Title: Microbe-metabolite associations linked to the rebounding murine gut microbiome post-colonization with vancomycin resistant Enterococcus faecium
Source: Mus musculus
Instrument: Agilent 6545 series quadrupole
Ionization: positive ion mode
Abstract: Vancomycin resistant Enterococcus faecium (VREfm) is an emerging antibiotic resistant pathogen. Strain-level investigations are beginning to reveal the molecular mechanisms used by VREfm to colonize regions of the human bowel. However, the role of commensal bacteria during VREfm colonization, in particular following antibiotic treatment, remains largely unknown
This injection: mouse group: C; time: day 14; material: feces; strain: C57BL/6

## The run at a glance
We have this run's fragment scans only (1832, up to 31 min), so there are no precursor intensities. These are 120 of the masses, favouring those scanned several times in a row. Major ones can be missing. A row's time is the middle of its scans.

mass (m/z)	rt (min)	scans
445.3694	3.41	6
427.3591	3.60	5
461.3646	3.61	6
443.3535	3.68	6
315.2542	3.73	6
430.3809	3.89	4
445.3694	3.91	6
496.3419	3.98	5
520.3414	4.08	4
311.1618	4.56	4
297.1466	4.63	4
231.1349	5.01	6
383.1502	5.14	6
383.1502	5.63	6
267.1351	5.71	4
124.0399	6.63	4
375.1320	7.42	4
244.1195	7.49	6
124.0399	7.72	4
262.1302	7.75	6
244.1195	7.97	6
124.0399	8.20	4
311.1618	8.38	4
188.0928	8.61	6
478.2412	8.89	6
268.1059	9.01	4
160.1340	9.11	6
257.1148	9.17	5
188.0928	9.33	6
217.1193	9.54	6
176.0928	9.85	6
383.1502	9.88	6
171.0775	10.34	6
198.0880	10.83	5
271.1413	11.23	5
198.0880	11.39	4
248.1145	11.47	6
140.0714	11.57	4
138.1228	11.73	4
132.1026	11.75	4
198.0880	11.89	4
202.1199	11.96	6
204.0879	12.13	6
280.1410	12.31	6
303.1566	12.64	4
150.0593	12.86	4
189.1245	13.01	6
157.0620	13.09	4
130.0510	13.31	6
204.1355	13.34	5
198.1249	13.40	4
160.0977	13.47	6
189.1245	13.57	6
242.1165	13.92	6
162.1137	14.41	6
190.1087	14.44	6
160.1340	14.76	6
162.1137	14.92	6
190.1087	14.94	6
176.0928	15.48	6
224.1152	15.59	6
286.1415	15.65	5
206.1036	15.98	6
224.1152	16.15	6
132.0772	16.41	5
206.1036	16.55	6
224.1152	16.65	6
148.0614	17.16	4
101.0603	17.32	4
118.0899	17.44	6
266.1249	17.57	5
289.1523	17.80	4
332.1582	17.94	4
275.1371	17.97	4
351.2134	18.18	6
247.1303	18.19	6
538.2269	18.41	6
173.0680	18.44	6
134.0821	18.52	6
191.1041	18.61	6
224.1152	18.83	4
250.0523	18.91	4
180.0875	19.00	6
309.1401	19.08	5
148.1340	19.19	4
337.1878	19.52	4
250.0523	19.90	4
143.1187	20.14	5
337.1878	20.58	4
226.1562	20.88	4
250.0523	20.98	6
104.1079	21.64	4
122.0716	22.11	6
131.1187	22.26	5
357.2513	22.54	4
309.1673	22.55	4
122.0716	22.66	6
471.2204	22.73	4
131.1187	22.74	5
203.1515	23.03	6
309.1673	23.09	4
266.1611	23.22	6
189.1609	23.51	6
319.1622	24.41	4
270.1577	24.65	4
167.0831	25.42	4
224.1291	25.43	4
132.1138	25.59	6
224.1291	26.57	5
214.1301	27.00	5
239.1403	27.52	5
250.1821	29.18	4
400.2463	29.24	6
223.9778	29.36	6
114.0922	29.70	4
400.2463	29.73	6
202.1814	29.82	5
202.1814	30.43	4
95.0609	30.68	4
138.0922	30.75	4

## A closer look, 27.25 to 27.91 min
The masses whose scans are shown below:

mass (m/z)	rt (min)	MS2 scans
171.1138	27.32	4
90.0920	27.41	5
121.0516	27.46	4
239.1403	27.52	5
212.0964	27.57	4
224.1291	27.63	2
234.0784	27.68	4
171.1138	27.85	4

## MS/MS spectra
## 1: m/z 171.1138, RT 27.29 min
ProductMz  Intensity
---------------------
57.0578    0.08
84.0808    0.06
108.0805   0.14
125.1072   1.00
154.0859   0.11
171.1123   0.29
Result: C8H15N2O2+; most likely C8H14N2O2 as [M+H]+. No structure assigned. (p = 0.90). Likely class: Carboxylic acids and derivatives.
Assigned peaks: 171.1123 precursor; 154.0859 C8H12NO2+; 125.1072 C7H13N2+; 108.0805 C7H10N+; 84.0808 C5H10N+

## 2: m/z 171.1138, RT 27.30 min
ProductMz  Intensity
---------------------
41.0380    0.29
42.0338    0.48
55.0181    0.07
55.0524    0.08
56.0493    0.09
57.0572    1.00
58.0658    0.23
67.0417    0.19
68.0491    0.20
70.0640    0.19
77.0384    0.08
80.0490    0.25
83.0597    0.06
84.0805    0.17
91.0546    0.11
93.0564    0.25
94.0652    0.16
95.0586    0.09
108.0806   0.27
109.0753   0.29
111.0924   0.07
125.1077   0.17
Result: C8H15N2O2+; most likely C8H14N2O2 as [M+H]+. No structure assigned. (p = 0.96).
Assigned peaks: 125.1077 C7H13N2+; 111.0924 C6H11N2+; 109.0753 C6H9N2+; 108.0806 C7H10N+; 94.0652 C6H8N+; 93.0564 C6H7N+•; 91.0546 C7H7+; 84.0805 C5H10N+; 83.0597 C4H7N2+; 80.0490 C5H6N+; 77.0384 C6H5+; 68.0491 C4H6N+; 58.0658 C3H8N+; 56.0493 C3H6N+; 55.0181 C3H3O+; 42.0338 C2H4N+; 41.0380 C3H5+

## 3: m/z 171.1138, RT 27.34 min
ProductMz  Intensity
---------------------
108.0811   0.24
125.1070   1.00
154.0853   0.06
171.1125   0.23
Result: C8H15N2O2+; most likely C8H14N2O2 as [M+H]+. No structure assigned. (p = 0.90). Likely class: Carboxylic acids and derivatives.
Assigned peaks: 171.1125 precursor; 154.0853 C8H12NO2+; 125.1070 C7H13N2+; 108.0811 C7H10N+

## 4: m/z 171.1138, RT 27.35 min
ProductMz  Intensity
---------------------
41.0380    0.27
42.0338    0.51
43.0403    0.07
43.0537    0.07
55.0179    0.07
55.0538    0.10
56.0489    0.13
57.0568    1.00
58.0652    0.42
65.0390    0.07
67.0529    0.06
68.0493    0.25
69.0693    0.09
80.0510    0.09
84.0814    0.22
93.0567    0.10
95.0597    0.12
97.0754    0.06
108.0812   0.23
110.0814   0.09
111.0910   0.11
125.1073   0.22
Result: C8H15N2O2+; most likely C8H14N2O2 as [M+H]+. No structure assigned. (p = 0.95).
Assigned peaks: 125.1073 C7H13N2+; 111.0910 C6H11N2+; 108.0812 C7H10N+; 97.0754 C5H9N2+; 95.0597 C5H7N2+; 84.0814 C5H10N+; 69.0693 C5H9+; 68.0493 C4H6N+; 65.0390 C5H5+; 58.0652 C3H8N+; 56.0489 C3H6N+; 55.0538 C4H7+; 55.0179 C3H3O+; 43.0537 C3H7+; 42.0338 C2H4N+; 41.0380 C3H5+

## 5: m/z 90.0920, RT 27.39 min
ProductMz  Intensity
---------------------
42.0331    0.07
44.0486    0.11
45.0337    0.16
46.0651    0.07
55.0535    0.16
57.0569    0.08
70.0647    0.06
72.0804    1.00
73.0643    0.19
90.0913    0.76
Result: Composition C4H12NO+; not identified further. (p = 1.00). Likely class: Organonitrogen compounds.
Assigned peaks: 90.0913 precursor; 73.0643 C4H9O+; 72.0804 C4H10N+; 55.0535 C4H7+; 46.0651 C2H8N+; 45.0337 C2H5O+; 44.0486 C2H6N+; 42.0331 C2H4N+

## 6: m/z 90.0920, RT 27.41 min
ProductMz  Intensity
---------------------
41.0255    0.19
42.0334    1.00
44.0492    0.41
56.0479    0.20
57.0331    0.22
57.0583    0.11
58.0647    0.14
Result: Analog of N-Methylethanolamine (CNCCO); mass difference +14.0157, +CH2. Likely C4H11NO, observed as [M+H]+. Reads as one more CH2 (methylated form or homolog). The formula is firmer than the structure.
Assigned peaks: 58.0647 C3H8N+; 44.0492 C2H6N+; 42.0334 C2H4N+

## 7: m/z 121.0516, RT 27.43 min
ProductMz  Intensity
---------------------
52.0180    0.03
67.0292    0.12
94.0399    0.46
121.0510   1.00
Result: Purine, C5H4N4, [M+H]+, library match (level 2). SMILES c1ncc2nc[nH]c2n1 Regioisomers cannot be ruled out by MS2. (Organoheterocyclic compounds > Imidazopyrimidines).
Assigned peaks: 121.0510 precursor; 94.0399 C4H4N3+; 67.0292 C3H3N2+; 52.0180 C3H2N+

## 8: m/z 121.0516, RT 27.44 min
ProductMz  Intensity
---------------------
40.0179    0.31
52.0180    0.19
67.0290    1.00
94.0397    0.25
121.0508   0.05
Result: [M+H]+ of Purine (C5H4N4); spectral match. c1ncc2nc[nH]c2n1. Belongs to Imidazopyrimidines.
Assigned peaks: 121.0508 precursor; 94.0397 C4H4N3+; 67.0290 C3H3N2+; 52.0180 C3H2N+; 40.0179 C2H2N+

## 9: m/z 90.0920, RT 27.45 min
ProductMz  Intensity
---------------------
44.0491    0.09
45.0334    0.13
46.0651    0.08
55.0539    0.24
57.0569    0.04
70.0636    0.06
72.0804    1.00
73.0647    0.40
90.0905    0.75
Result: C4H12NO+; most likely C4H11NO as [M+H]+. No structure assigned. (p = 1.00). Likely class: Organonitrogen compounds.
Structure candidates for C4H11NO [M+H]+, most likely first: Dimethylethanolamine, CN(C)CCO: 0.40; 4-Amino-1-butanol, NCCCCO: 0.09; 3-aminobutan-2-ol, CC(N)C(C)O: 0.04; something else: 0.47
Assigned peaks: 90.0905 precursor; 73.0647 C4H9O+; 72.0804 C4H10N+; 55.0539 C4H7+; 46.0651 C2H8N+; 45.0334 C2H5O+; 44.0491 C2H6N+

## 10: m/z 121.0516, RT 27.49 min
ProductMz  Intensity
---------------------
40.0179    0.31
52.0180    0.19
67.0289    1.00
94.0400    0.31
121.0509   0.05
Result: Level 2: Purine | C5H4N4 | [M+H]+ | c1ncc2nc[nH]c2n1. Belongs to Organoheterocyclic compounds / Imidazopyrimidines.
Assigned peaks: 121.0509 precursor; 94.0400 C4H4N3+; 67.0289 C3H3N2+; 52.0180 C3H2N+; 40.0179 C2H2N+

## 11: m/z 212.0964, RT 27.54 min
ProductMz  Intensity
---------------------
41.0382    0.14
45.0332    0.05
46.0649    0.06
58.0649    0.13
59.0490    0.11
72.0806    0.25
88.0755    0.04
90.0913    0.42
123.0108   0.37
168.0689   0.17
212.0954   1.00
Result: Composition C7H18NO4S+; not identified further. (p = 1.00). Likely class: Organic sulfonic acids and derivatives.
Assigned peaks: 212.0954 precursor; 168.0689 C5H14NO3S+; 123.0108 C3H7O3S+; 90.0913 C4H12NO+; 88.0755 C4H10NO+; 72.0806 C4H10N+; 59.0490 C3H7O+; 58.0649 C3H8N+; 46.0649 C2H8N+; 45.0332 C2H5O+; 41.0382 C3H5+

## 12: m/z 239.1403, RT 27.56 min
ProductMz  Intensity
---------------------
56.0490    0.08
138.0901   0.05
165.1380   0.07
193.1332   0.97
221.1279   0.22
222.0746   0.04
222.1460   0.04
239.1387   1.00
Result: Composition C12H19N2O3+; not identified further. (p = 0.98). Likely class: Carboxylic acids and derivatives.
Structure candidates for C12H18N2O3 [M+H]+, most likely first: O=C(O)C1C2CNCC(C2)C2CCCC(=O)N21: 0.04; 2-amino-6-(2-formyl-5-methylpyrrol-1-yl)hexanoic acid, Cc1ccc(C=O)n1CCCCC(N)C(=O)O (in silico): 0.04; O=C(O)C1CC2(CN1)CC1(CCCC1)NC2=O: 0.03; something else: 0.89
Assigned peaks: 239.1387 precursor; 221.1279 C12H17N2O2+; 193.1332 C11H17N2O+; 165.1380 C10H17N2+; 138.0901 C8H12NO+; 56.0490 C3H6N+

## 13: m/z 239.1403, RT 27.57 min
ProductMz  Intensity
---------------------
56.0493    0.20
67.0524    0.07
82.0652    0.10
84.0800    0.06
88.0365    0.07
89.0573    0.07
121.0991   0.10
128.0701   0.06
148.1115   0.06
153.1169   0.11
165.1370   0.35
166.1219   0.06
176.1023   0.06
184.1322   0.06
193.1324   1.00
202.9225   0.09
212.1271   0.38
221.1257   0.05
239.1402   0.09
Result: Composition C12H19N2O3+; not identified further. (p = 0.98).
Structure candidates for C12H18N2O3 [M+H]+, most likely first: O=C(O)C1C2CNCC(C2)C2CCCC(=O)N21: 0.04; 2-amino-6-(2-formyl-5-methylpyrrol-1-yl)hexanoic acid, Cc1ccc(C=O)n1CCCCC(N)C(=O)O (in silico): 0.04; O=C(O)C1CC2(CN1)CC1(CCCC1)NC2=O: 0.03; something else: 0.89
Assigned peaks: 239.1402 precursor; 212.1271 C11H18NO3+; 193.1324 C11H17N2O+; 184.1322 C10H18NO2+; 166.1219 C10H16NO+; 148.1115 C10H14N+; 128.0701 C6H10NO2+; 84.0800 C5H10N+; 82.0652 C5H8N+; 56.0493 C3H6N+

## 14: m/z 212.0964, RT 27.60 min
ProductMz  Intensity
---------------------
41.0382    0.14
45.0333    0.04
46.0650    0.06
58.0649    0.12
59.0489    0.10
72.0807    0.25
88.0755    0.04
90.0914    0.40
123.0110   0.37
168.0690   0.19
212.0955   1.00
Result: Composition C7H18NO4S+; not identified further. (p = 1.00). Likely class: Organic sulfonic acids and derivatives.
Assigned peaks: 212.0955 precursor; 168.0690 C5H14NO3S+; 123.0110 C3H7O3S+; 90.0914 C4H12NO+; 88.0755 C4H10NO+; 72.0807 C4H10N+; 59.0489 C3H7O+; 58.0649 C3H8N+; 46.0650 C2H8N+; 45.0333 C2H5O+; 41.0382 C3H5+

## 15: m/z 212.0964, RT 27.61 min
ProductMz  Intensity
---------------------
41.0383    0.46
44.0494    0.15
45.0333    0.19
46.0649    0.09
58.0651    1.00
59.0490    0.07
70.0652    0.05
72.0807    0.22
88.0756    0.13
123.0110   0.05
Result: Composition C7H18NO4S+; not identified further. (p = 0.98). Likely class: Organic sulfonic acids and derivatives.
Assigned peaks: 123.0110 C3H7O3S+; 88.0756 C4H10NO+; 72.0807 C4H10N+; 70.0652 C4H8N+; 59.0490 C3H7O+; 58.0651 C3H8N+; 46.0649 C2H8N+; 45.0333 C2H5O+; 44.0494 C2H6N+; 41.0383 C3H5+

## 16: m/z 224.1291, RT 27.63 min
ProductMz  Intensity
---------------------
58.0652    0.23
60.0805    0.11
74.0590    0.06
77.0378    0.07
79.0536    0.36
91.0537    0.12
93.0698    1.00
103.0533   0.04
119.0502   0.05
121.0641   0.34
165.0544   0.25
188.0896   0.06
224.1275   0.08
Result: Composition C12H18NO3+; not identified further. (p = 1.00).
Structure candidates for C12H18NO3 [M]+, most likely first: tyrosine betaine, C[N+](C)(C)C(Cc1ccc(O)cc1)C(=O)O: 0.10; C[N+](C)(C)CC(OC(=O)O)c1ccccc1 (in silico): 0.05; something else: 0.85
Assigned peaks: 224.1275 precursor; 165.0544 C9H9O3+; 121.0641 C8H9O+; 103.0533 C8H7+; 93.0698 C7H9+; 91.0537 C7H7+; 79.0536 C6H7+; 77.0378 C6H5+; 74.0590 C3H8NO+; 60.0805 C3H10N+; 58.0652 C3H8N+

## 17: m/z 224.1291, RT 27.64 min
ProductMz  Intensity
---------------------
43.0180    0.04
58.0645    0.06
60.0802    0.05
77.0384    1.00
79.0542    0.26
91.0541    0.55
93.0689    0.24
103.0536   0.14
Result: Composition C12H18NO3+; not identified further. (p = 1.00).
Assigned peaks: 103.0536 C8H7+; 93.0689 C7H9+; 91.0541 C7H7+; 79.0542 C6H7+; 77.0384 C6H5+; 60.0802 C3H10N+; 58.0645 C3H8N+; 43.0180 C2H3O+

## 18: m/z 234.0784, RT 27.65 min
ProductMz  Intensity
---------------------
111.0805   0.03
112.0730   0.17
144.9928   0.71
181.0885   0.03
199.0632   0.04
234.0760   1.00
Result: C7H17NNaO4S+; most likely C7H17NO4S as [M+Na]+. No structure assigned. (p = 0.95). Likely class: Organic sulfonic acids and derivatives.
Structure candidates for C7H17NO4S [M+Na]+, most likely first: C[N+](C)(CCO)CCCS(=O)(=O)[O-]: 0.31; something else: 0.69
Assigned peaks: 234.0760 precursor; 181.0885 C7H17O3S+; 144.9928 C3H6NaO3S+; 112.0730 C4H11NNaO+; 111.0805 C7H11O+

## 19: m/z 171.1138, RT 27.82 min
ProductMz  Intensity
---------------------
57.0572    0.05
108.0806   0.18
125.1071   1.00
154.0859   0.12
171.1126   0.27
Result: C8H15N2O2+; most likely C8H14N2O2 as [M+H]+. No structure assigned. (p = 0.90). Likely class: Carboxylic acids and derivatives.
Assigned peaks: 171.1126 precursor; 154.0859 C8H12NO2+; 125.1071 C7H13N2+; 108.0806 C7H10N+

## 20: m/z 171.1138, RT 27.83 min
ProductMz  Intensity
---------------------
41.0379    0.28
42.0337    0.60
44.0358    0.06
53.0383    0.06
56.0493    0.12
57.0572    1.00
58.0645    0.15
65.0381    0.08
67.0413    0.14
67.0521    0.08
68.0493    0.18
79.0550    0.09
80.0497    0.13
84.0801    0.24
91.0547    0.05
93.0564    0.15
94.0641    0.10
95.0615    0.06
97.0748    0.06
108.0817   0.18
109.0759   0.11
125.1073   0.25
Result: C8H15N2O2+; most likely C8H14N2O2 as [M+H]+. No structure assigned. (p = 0.96).
Assigned peaks: 125.1073 C7H13N2+; 109.0759 C6H9N2+; 94.0641 C6H8N+; 93.0564 C6H7N+•; 91.0547 C7H7+; 84.0801 C5H10N+; 80.0497 C5H6N+; 79.0550 C6H7+; 68.0493 C4H6N+; 65.0381 C5H5+; 58.0645 C3H8N+; 56.0493 C3H6N+; 53.0383 C4H5+; 42.0337 C2H4N+; 41.0379 C3H5+

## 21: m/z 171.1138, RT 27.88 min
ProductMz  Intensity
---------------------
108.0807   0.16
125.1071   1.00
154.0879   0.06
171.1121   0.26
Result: C8H15N2O2+; most likely C8H14N2O2 as [M+H]+. No structure assigned. (p = 0.90). Likely class: Carboxylic acids and derivatives.
Assigned peaks: 171.1121 precursor; 125.1071 C7H13N2+; 108.0807 C7H10N+

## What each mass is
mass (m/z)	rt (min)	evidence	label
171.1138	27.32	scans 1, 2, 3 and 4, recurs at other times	probably C8H14N2O2 [M+H]+ (perhaps background, or a peak's tail)
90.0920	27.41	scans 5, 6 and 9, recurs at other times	probably C4H11NO [M+H]+ (perhaps background, or a peak's tail)
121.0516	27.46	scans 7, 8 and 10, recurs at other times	putatively Purine, C5H4N4 [M+H]+ (perhaps background, or a peak's tail)
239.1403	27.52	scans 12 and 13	C12H19N2O3+
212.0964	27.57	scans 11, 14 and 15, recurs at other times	C7H18NO4S+ (perhaps background, or a peak's tail)
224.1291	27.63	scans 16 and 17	C12H18NO3+
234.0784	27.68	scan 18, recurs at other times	probably C7H17NO4S [M+Na]+ (perhaps background, or a peak's tail)
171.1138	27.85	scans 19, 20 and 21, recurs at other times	probably C8H14N2O2 [M+H]+ (perhaps background, or a peak's tail)